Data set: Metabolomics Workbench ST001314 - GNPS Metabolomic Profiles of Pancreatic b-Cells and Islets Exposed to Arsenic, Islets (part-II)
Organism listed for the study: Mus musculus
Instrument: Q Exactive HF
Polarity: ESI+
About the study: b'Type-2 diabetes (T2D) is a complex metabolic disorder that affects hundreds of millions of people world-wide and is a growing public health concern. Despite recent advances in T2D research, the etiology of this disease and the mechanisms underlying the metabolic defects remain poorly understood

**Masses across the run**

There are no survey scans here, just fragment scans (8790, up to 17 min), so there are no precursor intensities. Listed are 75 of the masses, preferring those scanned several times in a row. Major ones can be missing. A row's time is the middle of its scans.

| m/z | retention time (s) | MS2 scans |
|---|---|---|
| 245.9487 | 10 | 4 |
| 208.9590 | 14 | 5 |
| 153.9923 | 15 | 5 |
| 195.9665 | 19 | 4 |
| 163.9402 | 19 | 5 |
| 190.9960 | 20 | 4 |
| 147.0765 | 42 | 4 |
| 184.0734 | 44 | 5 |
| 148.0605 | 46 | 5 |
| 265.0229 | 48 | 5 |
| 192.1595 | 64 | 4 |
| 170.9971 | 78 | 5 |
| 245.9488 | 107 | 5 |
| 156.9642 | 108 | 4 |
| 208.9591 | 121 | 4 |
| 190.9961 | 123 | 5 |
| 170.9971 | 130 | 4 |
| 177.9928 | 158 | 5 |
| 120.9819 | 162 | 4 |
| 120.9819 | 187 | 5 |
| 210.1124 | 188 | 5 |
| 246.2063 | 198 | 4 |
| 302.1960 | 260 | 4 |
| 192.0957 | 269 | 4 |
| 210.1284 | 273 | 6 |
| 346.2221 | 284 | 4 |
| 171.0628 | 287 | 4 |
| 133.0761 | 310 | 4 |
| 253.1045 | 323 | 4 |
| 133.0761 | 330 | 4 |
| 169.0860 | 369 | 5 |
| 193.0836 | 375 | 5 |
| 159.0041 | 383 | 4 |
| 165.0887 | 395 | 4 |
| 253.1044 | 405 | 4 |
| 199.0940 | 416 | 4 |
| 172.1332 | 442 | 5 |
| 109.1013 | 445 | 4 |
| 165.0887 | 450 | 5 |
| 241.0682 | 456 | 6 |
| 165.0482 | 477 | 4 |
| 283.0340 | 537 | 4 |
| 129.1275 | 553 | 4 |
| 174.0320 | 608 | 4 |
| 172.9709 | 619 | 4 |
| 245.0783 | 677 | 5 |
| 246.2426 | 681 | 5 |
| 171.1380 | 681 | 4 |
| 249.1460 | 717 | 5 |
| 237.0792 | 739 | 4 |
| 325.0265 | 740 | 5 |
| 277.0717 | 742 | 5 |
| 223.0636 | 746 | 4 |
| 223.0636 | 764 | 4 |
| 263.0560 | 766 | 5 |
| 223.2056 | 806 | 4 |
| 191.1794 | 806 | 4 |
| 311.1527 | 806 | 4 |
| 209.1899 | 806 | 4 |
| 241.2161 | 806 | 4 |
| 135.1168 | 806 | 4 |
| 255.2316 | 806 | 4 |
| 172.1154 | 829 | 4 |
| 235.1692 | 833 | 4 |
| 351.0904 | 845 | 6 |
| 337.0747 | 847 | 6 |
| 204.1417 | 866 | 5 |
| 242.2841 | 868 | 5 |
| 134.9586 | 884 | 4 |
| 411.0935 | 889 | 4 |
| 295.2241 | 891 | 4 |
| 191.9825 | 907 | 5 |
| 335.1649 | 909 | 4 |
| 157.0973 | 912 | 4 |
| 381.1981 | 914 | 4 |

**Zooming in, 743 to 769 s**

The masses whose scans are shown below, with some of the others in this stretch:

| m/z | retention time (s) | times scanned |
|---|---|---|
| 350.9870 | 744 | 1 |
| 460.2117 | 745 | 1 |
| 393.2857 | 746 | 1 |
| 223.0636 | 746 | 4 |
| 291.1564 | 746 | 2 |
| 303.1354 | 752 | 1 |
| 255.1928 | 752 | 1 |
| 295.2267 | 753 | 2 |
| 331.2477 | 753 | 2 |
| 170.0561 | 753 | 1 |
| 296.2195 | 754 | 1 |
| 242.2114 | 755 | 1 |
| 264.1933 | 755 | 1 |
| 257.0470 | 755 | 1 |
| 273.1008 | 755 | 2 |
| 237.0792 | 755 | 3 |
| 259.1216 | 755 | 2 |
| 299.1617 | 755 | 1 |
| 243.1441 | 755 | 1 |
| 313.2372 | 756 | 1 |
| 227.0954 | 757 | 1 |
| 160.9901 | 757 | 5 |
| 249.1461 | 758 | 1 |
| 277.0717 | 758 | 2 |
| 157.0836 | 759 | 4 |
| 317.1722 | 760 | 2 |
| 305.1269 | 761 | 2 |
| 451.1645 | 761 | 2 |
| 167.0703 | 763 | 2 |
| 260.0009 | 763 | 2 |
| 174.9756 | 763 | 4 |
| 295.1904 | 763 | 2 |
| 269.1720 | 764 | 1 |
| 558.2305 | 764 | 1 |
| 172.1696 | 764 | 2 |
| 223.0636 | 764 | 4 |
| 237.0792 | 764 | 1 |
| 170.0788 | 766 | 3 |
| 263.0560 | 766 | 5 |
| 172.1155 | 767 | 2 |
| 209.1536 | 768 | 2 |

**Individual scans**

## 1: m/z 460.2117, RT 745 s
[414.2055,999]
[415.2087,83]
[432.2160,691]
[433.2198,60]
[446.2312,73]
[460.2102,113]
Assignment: Formula only (level 4): C28H29NO5, [M+H]+.
Peaks: 414.2055 = C27H28NO3+ | 432.2160 = C27H30NO4+ | 460.2102 = precursor

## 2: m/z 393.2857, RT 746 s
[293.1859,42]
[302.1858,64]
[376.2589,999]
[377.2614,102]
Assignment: [M+NH4]+ of C21H33N3O3; best candidate, uncertain: CC(C)(C)C(=O)Nc1cc(NC(=O)C(C)(C)C)cc(NC(=O)C(C)(C)C)c1. Likely class: Benzene and substituted derivatives.
Ranked candidates for C21H33N3O3 [M+NH4]+: CC(C)(C)C(=O)Nc1cc(NC(=O)C(C)(C)C)cc(NC(=O)C(C)(C)C)c1, p=0.66 | N-[3,5-bis(2-methylbutanoylamino)phenyl]-2-methylbutanamide, CCC(C)C(=O)Nc1cc(NC(=O)C(C)CC)cc(NC(=O)C(C)CC)c1, p=0.05 | something else, p=0.29
Peaks: 293.1859 = C16H25N2O3+ | 376.2589 = C21H34N3O3+

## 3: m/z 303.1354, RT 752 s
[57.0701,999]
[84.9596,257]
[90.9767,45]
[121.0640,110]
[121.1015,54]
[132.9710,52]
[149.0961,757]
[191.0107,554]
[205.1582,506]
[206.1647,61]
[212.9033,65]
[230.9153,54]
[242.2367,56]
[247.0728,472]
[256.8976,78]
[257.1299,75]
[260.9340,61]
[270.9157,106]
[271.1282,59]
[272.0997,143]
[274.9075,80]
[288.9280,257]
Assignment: Likely formula C14H23O5P ([M+H]+, ion C14H24O5P+). Likely class: Organic phosphoric acids and derivatives.
Ranked candidates for C14H23O5P [M+H]+: (3,5-ditert-butyl-4-hydroxyphenyl) dihydrogen phosphate, CC(C)(C)c1cc(OP(=O)(O)O)cc(C(C)(C)C)c1O, p=0.14 | CC(C)(C)c1cc(OP(=O)(O)O)c(C(C)(C)C)cc1O (in silico), p=0.04 | (2,6-ditert-butyl-4-hydroxyphenyl) dihydrogen phosphate, CC(C)(C)c1cc(O)cc(C(C)(C)C)c1OP(=O)(O)O, p=0.04 | something else, p=0.78
Peaks: 57.0701 = C4H9+ | 121.0640 = C8H9O+ | 121.1015 = C9H13+ | 149.0961 = C10H13O+ | 191.0107 = C6H8O5P+ | 205.1582 = C14H21O+ | 247.0728 = C10H16O5P+ | 257.1299 = C13H22O3P+

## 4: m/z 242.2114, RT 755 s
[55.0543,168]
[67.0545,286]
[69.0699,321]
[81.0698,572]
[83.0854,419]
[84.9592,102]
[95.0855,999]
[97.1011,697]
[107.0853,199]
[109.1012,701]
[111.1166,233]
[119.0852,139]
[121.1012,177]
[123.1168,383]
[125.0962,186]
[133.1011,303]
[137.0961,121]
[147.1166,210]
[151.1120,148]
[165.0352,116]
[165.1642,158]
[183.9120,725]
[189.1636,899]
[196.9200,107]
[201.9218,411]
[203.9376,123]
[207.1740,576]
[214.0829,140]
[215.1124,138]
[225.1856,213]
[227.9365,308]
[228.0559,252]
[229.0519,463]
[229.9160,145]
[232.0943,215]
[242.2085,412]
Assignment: The ion is C14H28NO2+.
Peaks: 55.0543 = C4H7+ | 67.0545 = C5H7+ | 69.0699 = C5H9+ | 81.0698 = C6H9+ | 83.0854 = C6H11+ | 95.0855 = C7H11+ | 97.1011 = C7H13+ | 107.0853 = C8H11+ | 109.1012 = C8H13+ | 111.1166 = C8H15+ | 119.0852 = C9H11+ | 121.1012 = C9H13+ | 123.1168 = C9H15+ | 125.0962 = C8H13O+ | 133.1011 = C10H13+ | 147.1166 = C11H15+ | 165.1642 = C12H21+ | 189.1636 = C14H21+ | 207.1740 = C14H23O+ | 225.1856 = C14H25O2+ | 242.2085 = precursor

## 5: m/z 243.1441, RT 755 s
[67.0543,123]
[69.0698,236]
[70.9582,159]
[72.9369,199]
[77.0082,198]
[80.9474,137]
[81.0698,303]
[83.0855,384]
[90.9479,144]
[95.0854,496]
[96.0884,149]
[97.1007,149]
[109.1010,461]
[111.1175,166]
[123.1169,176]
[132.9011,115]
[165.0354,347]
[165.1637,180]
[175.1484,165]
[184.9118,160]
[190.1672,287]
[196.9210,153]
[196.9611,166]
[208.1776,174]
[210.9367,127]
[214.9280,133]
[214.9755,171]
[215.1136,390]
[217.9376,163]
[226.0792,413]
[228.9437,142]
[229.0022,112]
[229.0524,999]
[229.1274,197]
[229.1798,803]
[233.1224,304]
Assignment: Losses from the precursor: C2H4 to 215.1136.

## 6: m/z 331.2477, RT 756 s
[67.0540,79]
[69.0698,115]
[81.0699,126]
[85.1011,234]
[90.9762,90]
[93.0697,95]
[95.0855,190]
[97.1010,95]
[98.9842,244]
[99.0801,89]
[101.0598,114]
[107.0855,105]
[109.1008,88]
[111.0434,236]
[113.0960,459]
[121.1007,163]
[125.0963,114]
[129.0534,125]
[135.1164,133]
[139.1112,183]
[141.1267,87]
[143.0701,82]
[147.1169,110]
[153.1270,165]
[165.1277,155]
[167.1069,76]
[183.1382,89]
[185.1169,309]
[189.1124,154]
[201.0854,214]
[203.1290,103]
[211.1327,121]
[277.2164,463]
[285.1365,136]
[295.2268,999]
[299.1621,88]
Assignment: Likely formula C18H34O5 ([M+H]+, ion C18H35O5+).
Peaks: 67.0540 = C5H7+ | 69.0698 = C5H9+ | 81.0699 = C6H9+ | 85.1011 = C6H13+ | 93.0697 = C7H9+ | 95.0855 = C7H11+ | 97.1010 = C7H13+ | 99.0801 = C6H11O+ | 101.0598 = C5H9O2+ | 107.0855 = C8H11+ | 109.1008 = C8H13+ | 111.0434 = C6H7O2+ | 113.0960 = C7H13O+ | 121.1007 = C9H13+ | 125.0963 = C8H13O+ | 135.1164 = C10H15+ | 139.1112 = C9H15O+ | 141.1267 = C9H17O+ | 143.0701 = C7H11O3+ | 147.1169 = C11H15+ | 153.1270 = C10H17O+ | 165.1277 = C11H17O+ | 167.1069 = C10H15O2+ | 183.1382 = C11H19O2+ | 185.1169 = C10H17O3+ | 189.1124 = C9H17O4+ | 277.2164 = C18H29O2+ | 295.2268 = C18H31O3+

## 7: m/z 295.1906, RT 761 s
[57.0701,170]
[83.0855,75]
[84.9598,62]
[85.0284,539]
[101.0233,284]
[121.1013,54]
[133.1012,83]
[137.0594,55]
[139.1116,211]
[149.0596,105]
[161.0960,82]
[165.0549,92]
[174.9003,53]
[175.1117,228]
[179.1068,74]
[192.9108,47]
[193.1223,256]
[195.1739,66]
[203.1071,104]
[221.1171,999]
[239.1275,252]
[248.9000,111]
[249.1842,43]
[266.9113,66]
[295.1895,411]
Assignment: Likely formula C17H26O4 ([M+H]+, ion C17H27O4+).
Peaks: 57.0701 = C4H9+ | 83.0855 = C6H11+ | 85.0284 = C4H5O2+ | 101.0233 = C4H5O3+ | 121.1013 = C9H13+ | 133.1012 = C10H13+ | 137.0594 = C8H9O2+ | 139.1116 = C9H15O+ | 149.0596 = C9H9O2+ | 161.0960 = C11H13O+ | 165.0549 = C9H9O3+ | 175.1117 = C12H15O+ | 179.1068 = C11H15O2+ | 193.1223 = C12H17O2+ | 195.1739 = C13H23O+ | 221.1171 = C13H17O3+ | 239.1275 = C13H19O4+ | 249.1842 = C16H25O2+ | 295.1895 = precursor

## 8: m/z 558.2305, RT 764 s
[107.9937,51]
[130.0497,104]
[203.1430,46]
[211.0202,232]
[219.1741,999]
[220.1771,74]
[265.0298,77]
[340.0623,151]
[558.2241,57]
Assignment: Likely formula C25H39N3O7S2 ([M+H]+, ion C25H40N3O7S2+). Likely class: Carboxylic acids and derivatives.
Ranked candidates for C25H39N3O7S2 [M+H]+: CC(C)(C)c1cc(CSSCC(NC(=O)CCC(N)C(=O)O)C(=O)NCC(=O)O)cc(C(C)(C)C)c1O (in silico), p=0.20 | something else, p=0.80
Peaks: 107.9937 = C2H6NS2+ | 130.0497 = C5H8NO3+ | 203.1430 = C14H19O+ | 219.1741 = C15H23O+ | 340.0623 = C10H18N3O6S2+ | 558.2241 = precursor

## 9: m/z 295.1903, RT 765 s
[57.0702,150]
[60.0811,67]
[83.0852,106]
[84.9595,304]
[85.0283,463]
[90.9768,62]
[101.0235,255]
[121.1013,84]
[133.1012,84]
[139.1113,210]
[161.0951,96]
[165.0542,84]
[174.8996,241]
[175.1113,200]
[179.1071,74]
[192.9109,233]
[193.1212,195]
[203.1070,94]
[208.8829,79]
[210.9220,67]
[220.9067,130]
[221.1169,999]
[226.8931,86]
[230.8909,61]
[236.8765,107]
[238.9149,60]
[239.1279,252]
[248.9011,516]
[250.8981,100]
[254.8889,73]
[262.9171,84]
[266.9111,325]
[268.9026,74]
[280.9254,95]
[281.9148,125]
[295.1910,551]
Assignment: Likely formula C17H26O4 ([M+H]+, ion C17H27O4+).
Peaks: 57.0702 = C4H9+ | 83.0852 = C6H11+ | 85.0283 = C4H5O2+ | 101.0235 = C4H5O3+ | 121.1013 = C9H13+ | 133.1012 = C10H13+ | 139.1113 = C9H15O+ | 161.0951 = C11H13O+ | 165.0542 = C9H9O3+ | 175.1113 = C12H15O+ | 179.1071 = C11H15O2+ | 193.1212 = C12H17O2+ | 221.1169 = C13H17O3+ | 239.1279 = C13H19O4+ | 295.1910 = precursor

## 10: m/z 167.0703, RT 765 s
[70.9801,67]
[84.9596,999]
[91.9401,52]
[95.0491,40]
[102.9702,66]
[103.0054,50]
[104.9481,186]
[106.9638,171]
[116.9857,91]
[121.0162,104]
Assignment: Best ion formula, uncertain: C9H11O3+. This scan alone may not settle the call. Some main peaks are unassigned, so the spectrum may be mixed.

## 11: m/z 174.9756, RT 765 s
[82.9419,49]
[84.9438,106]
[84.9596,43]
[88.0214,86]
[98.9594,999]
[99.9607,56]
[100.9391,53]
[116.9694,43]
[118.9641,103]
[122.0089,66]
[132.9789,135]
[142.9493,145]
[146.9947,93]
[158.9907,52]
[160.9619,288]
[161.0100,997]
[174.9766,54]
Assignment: Likely inorganic or metal-containing ion.

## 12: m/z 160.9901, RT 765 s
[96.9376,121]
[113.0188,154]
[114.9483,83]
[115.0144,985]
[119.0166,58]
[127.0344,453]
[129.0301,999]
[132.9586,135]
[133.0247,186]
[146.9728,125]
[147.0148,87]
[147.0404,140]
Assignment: Likely magnesium adduct ion: MgC7H5OS+.

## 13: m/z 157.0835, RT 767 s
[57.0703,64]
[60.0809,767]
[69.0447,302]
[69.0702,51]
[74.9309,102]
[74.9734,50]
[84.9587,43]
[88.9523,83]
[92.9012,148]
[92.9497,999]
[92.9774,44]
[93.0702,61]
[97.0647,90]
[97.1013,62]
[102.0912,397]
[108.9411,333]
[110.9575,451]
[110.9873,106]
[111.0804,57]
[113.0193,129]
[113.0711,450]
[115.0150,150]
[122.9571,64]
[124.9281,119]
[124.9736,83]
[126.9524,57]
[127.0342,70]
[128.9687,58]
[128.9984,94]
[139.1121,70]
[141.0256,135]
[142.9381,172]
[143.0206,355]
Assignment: Best ion formula, uncertain: C6H14NaO3+. The call may need more than this one scan.

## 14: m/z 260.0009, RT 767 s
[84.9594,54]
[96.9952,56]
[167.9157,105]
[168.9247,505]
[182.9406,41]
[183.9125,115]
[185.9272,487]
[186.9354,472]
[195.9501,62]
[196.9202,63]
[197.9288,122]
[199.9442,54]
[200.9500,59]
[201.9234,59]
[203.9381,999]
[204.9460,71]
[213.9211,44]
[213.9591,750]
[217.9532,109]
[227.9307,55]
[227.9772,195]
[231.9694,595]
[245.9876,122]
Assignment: Likely inorganic or metal-containing ion.

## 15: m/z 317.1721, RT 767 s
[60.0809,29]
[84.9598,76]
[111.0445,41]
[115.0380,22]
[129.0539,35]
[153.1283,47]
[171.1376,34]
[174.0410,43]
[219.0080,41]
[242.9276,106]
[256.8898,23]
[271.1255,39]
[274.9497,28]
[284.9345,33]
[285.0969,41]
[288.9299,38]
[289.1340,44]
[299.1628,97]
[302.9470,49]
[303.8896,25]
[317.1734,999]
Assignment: The ion is C17H26NaO4+. Another ion of the same compound would help confirm this.

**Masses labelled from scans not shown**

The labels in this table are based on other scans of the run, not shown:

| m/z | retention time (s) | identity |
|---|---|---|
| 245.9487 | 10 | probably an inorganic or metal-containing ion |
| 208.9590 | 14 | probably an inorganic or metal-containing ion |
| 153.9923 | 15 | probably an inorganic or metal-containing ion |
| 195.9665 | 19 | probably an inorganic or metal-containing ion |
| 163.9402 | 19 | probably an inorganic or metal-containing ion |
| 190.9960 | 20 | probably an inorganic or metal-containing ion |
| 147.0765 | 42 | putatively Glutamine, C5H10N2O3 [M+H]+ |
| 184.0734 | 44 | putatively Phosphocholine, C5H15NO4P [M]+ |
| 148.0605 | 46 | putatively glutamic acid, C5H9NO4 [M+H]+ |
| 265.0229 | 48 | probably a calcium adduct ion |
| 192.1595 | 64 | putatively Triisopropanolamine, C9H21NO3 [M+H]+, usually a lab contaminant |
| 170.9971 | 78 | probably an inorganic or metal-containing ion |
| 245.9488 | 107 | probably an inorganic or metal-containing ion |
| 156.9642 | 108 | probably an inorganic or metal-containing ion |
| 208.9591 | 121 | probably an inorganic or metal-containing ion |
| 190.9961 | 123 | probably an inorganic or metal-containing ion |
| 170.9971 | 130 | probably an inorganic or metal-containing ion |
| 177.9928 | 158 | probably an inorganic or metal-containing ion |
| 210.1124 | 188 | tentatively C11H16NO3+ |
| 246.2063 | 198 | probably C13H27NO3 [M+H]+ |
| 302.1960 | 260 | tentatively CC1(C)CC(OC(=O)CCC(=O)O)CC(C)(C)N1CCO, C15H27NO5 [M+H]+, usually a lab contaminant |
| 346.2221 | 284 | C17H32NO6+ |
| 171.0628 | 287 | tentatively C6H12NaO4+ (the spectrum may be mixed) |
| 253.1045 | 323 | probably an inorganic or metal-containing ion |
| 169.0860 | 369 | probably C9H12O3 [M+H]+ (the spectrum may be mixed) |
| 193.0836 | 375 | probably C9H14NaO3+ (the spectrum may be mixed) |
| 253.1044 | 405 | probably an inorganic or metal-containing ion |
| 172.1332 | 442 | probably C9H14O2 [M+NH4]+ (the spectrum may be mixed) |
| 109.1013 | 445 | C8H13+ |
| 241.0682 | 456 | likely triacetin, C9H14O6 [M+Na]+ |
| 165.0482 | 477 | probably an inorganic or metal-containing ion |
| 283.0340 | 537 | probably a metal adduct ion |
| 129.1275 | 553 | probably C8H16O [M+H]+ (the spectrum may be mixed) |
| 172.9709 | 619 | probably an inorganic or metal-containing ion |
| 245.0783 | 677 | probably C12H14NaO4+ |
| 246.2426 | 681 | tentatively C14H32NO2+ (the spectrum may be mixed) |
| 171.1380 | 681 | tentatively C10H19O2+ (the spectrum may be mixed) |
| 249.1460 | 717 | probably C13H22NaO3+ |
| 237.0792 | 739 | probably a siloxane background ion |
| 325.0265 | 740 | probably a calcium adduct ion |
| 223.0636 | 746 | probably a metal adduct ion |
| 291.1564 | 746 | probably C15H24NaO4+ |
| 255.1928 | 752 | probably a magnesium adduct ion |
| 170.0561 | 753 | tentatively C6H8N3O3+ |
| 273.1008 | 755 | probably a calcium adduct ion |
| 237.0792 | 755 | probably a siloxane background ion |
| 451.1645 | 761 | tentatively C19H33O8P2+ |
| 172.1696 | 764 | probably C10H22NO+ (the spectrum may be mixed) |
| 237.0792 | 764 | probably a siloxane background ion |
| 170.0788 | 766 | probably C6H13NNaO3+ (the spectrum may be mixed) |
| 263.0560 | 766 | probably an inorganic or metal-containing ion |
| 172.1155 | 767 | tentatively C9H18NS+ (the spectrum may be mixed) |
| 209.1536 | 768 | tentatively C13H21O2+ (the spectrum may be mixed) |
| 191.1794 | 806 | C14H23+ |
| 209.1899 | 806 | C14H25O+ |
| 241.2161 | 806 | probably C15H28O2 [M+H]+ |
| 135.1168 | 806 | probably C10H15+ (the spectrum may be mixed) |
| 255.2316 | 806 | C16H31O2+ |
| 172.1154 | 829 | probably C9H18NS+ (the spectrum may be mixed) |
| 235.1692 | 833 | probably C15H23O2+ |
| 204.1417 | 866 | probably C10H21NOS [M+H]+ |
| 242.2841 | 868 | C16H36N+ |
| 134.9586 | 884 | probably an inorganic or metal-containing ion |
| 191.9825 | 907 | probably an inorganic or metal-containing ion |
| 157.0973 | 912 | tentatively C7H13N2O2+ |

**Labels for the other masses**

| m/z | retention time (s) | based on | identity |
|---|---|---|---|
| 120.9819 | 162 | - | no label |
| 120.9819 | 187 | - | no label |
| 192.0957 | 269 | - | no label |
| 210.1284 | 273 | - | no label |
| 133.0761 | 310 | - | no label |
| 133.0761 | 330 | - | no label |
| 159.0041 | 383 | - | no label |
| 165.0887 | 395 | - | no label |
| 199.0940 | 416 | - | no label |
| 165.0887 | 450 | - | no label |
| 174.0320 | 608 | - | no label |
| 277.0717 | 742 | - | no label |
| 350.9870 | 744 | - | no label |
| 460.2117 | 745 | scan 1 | probably C28H29NO5 [M+H]+ |
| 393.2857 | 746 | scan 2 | tentatively CC(C)(C)C(=O)Nc1cc(NC(=O)C(C)(C)C)cc(NC(=O)C(C)(C)C)c1, C21H33N3O3 [M+NH4]+, usually a lab contaminant |
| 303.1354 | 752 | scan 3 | probably C14H23O5P [M+H]+ |
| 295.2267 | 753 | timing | probably [M+H-2H2O]+ of the molecule that gives 331.2477 (C18H34O5) |
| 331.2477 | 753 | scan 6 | probably C18H34O5 [M+H]+ |
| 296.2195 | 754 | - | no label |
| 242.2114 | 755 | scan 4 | C14H28NO2+ |
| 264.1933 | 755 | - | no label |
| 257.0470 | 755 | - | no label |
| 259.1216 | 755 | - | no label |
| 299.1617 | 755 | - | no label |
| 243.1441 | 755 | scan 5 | no label |
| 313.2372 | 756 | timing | probably [M+H-H2O]+ of the molecule that gives 331.2477 (C18H34O5) |
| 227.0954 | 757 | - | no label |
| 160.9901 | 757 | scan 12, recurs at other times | probably a magnesium adduct ion (perhaps background, or a peak's tail) |
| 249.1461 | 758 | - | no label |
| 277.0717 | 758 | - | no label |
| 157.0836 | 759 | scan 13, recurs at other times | tentatively C6H14NaO3+ (perhaps background, or a peak's tail) |
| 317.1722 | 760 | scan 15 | probably C17H26NaO4+ |
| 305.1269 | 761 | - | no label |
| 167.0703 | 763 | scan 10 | tentatively C9H11O3+ (the spectrum may be mixed) |
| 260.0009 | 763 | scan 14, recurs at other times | probably an inorganic or metal-containing ion (perhaps background, or a peak's tail) |
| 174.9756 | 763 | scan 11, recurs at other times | probably an inorganic or metal-containing ion (perhaps background, or a peak's tail) |
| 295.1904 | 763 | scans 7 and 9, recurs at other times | probably C17H26O4 [M+H]+ (perhaps background, or a peak's tail) |
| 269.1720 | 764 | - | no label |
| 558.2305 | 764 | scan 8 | probably C25H39N3O7S2 [M+H]+ |
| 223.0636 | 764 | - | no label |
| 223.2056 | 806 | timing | probably [M+H-H2O]+ of the molecule that gives 241.2161 (C15H28O2) |
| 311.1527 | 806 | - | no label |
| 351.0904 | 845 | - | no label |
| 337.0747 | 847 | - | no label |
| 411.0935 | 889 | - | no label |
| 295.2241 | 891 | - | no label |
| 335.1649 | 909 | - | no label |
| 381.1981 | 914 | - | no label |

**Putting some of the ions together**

- At 753 s, 3 masses probably come from one molecule, C18H34O5: 331.2477 [M+H]+, 313.2372 [M+H-H2O]+ and 295.2267 [M+H-2H2O]+.
- At 806 s, 2 masses probably come from one molecule, C15H28O2: 241.2161 [M+H]+ and 223.2056 [M+H-H2O]+.